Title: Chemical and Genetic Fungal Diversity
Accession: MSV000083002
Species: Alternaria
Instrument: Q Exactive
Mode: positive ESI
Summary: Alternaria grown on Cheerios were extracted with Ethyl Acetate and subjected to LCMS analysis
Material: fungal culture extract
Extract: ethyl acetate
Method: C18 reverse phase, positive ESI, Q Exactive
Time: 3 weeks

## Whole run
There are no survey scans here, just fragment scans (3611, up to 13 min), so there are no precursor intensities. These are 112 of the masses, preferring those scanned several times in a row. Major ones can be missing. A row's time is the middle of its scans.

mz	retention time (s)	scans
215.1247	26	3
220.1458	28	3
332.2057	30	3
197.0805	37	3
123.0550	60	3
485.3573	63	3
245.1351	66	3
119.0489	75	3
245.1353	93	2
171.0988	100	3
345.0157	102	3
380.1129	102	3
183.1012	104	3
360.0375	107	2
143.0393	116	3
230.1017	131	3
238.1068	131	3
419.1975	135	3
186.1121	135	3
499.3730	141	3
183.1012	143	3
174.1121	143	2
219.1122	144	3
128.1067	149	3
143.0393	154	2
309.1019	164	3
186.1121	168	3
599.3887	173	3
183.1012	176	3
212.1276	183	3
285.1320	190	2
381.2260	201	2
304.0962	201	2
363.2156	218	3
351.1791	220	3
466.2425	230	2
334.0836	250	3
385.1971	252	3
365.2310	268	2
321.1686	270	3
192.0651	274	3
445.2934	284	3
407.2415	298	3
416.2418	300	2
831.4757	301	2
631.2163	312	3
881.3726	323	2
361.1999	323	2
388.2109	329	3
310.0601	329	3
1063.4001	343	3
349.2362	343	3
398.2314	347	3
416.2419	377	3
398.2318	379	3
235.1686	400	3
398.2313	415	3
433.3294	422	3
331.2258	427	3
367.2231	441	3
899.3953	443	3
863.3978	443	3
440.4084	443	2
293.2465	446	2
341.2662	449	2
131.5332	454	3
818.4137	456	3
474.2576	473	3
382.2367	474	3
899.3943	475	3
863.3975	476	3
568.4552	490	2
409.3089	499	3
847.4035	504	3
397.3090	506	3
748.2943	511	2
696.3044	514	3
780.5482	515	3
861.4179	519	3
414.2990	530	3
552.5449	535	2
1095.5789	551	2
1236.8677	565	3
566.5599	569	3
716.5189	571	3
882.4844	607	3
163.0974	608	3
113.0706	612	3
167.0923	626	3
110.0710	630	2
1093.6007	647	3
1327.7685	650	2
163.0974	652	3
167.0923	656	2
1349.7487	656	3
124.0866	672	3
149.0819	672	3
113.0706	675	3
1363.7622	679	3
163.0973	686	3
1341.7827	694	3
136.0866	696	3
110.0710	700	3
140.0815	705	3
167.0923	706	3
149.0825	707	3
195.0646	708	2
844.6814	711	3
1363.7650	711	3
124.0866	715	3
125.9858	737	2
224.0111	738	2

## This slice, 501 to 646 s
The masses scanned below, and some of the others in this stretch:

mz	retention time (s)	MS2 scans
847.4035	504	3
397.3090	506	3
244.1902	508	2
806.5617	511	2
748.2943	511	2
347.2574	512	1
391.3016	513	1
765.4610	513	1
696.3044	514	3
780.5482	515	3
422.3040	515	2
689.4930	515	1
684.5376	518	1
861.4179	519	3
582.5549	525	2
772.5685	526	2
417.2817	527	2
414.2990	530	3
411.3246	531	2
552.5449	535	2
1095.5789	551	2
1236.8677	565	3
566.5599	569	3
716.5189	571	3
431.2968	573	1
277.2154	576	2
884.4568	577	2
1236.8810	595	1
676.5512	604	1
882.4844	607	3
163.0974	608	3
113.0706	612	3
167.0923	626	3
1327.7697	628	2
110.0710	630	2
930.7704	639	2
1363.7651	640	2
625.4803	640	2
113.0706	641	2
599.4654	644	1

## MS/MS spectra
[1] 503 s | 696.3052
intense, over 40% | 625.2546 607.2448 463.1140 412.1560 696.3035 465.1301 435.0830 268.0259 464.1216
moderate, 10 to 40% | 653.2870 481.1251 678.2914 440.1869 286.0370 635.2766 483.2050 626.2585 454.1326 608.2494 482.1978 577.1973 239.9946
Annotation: Formula C34H40F3N9O2S ([M+H]+), rings plus double bonds: 18. No structure assigned.

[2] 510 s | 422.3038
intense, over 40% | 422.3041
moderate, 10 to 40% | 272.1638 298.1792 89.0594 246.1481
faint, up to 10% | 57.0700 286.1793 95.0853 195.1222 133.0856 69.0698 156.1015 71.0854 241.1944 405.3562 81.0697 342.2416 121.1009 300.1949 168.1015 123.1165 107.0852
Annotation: Ion formula probably C28H40NO2+. This scan alone may not settle the call.

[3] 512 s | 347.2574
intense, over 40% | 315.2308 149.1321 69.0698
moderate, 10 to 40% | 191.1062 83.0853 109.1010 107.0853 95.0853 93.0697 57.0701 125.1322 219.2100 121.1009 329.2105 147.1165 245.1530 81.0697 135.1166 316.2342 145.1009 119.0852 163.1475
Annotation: Precursor loses CH4O to 315.2308. C22H35O3+; most likely C22H34O3 as [M+H]+. No structure assigned.
Possible structures for C22H34O3 [M+H]+ (probability): Volemolide, COC12CCC3(C)C(CCC3C(C)C=CC(C)C(C)C)C1=CC(=O)O2 0.43 | COC(=O)C1=CC(=O)CCC2(C)C1CCC2C(C)C=CC(C)C(C)C 0.06 | Demethylincisterol A5, CC(=CC(C)C1CCC2C3=CC(=O)OC3(O)CCC21C)C(C)C(C)C 0.04 | other 0.47

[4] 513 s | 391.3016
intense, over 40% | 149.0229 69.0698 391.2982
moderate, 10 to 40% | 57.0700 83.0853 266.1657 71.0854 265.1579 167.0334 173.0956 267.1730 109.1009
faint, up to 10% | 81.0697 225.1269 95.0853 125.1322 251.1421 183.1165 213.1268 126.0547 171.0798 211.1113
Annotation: By mass alone: 109.1009 C8H13+, 83.0853 C6H11+, 71.0854 C5H11+, 69.0698 C5H9+, 57.0700 C4H9+. Formula: undetermined. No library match.

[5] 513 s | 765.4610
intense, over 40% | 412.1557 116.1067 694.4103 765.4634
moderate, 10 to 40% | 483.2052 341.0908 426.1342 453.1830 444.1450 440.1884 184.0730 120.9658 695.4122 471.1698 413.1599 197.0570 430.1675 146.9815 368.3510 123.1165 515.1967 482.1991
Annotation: By mass alone: 123.1165 C9H15+, 116.1067 C6H14NO+. Formula: undetermined. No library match.

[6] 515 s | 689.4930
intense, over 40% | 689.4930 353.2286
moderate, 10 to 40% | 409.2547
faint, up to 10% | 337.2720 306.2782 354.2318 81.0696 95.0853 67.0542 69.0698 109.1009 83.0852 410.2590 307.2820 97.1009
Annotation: Ion formula probably C39H70NaO8+. This ion alone may not settle the call.

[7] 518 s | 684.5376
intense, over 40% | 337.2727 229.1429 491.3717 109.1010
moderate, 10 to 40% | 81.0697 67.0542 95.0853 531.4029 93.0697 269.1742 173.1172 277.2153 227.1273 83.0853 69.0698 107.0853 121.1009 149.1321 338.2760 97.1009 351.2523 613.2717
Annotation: Ion formula probably C39H74NO8+. This scan alone may not settle the call.

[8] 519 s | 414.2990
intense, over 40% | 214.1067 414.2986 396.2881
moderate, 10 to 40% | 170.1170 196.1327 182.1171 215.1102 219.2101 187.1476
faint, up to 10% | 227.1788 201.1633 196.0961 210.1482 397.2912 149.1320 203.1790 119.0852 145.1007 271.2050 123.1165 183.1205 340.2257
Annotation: Precursor loses H2O to 396.2881. C26H40NO3+; most likely C26H39NO3 as [M+H]+. No structure assigned.
Possible structures for C26H39NO3 [M+H]+ (probability): CC=C(C)C1C=CC2CC(C)CC(C)C2C1C(O)=C1C(=O)C(C(C)CC)N(C)C1=O 0.28 | Trichobotrysin E, CC=C(C)C1C(C)=CC2CCCC(C)C2C1C(O)=C1C(=O)C(C(C)CC)N(C)C1=O 0.17 | other 0.55

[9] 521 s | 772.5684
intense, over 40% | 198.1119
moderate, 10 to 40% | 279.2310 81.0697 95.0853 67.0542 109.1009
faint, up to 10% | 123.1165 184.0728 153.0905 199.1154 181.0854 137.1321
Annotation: By mass alone: 123.1165 C9H15+, 109.1009 C8H13+, 95.0853 C7H11+, 81.0697 C6H9+, 67.0542 C5H7+. Formula: undetermined. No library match.

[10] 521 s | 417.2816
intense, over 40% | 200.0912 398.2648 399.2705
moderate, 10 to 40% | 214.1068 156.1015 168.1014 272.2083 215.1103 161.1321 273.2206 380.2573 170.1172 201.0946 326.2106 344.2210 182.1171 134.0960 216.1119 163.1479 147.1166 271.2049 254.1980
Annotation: Precursor loses H2O to 399.2705. C25H38NO4+; most likely C25H37NO4 as [M+H]+. No structure assigned. The selected precursor is its M+1 isotope peak.

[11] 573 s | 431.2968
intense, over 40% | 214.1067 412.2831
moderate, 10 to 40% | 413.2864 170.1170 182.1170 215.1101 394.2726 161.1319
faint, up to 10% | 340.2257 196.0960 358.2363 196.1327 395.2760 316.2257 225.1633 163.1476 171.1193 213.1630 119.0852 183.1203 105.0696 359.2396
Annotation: Precursor loses H2O to 413.2864. Tentatively CCC(C)c1c(O)c(C(=O)C2C3C(C)CC(C)CC3C=CC2C2(C)OC2C)c(O)n1C (C26H39NO4, [M+H]+). The selected precursor is its M+1 isotope peak.

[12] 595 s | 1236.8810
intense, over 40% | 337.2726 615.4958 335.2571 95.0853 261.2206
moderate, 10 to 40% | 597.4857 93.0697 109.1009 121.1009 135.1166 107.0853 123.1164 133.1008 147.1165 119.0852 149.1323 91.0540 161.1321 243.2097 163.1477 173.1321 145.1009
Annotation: By mass alone: 135.1166 C10H15+, 121.1009 C9H13+, 109.1009 C8H13+, 95.0853 C7H11+, 93.0697 C7H9+. Formula: undetermined. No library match.

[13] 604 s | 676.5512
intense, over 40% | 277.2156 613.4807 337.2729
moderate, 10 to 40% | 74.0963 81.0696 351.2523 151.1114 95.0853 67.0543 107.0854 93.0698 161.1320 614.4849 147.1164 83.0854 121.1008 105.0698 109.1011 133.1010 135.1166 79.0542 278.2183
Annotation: By mass alone: 151.1114 C10H15O+, 95.0853 C7H11+, 81.0696 C6H9+, 74.0963 C4H12N+, 67.0543 C5H7+. Formula candidates: C41H74NO6+, score 0.32. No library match.

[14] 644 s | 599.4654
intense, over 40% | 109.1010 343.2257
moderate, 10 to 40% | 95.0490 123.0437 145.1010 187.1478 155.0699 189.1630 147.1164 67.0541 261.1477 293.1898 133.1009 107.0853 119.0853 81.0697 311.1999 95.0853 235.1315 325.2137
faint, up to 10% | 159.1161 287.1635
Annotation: Ion formula probably C38H63O5+.

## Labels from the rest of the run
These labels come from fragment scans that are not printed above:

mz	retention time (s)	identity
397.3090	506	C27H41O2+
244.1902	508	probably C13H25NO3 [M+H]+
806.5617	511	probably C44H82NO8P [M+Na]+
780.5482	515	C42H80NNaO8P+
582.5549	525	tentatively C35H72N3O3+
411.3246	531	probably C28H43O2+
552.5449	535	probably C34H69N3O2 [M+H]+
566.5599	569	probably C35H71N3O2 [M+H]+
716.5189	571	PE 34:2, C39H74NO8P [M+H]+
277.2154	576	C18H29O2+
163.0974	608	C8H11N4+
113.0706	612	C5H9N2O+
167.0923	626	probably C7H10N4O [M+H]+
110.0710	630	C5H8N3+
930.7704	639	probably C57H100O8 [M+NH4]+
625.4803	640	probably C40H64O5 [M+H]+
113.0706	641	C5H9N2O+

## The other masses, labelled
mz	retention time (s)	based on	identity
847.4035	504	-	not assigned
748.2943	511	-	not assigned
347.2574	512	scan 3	probably C22H34O3 [M+H]+
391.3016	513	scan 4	not assigned
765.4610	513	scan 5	not assigned
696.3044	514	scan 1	probably C34H40F3N9O2S [M+H]+
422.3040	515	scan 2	tentatively C28H40NO2+
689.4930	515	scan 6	tentatively C39H70NaO8+
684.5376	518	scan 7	tentatively C39H74NO8+
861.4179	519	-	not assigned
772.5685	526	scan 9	not assigned
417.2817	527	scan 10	perhaps an isotope peak of C25H38NO4+
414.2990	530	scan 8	probably C26H39NO3 [M+H]+
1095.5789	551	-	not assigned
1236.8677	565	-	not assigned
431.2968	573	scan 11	perhaps an isotope peak of C26H40NO4+
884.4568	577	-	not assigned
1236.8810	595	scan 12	not assigned
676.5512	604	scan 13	not assigned
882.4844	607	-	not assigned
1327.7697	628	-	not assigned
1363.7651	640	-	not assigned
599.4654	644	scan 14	tentatively C38H63O5+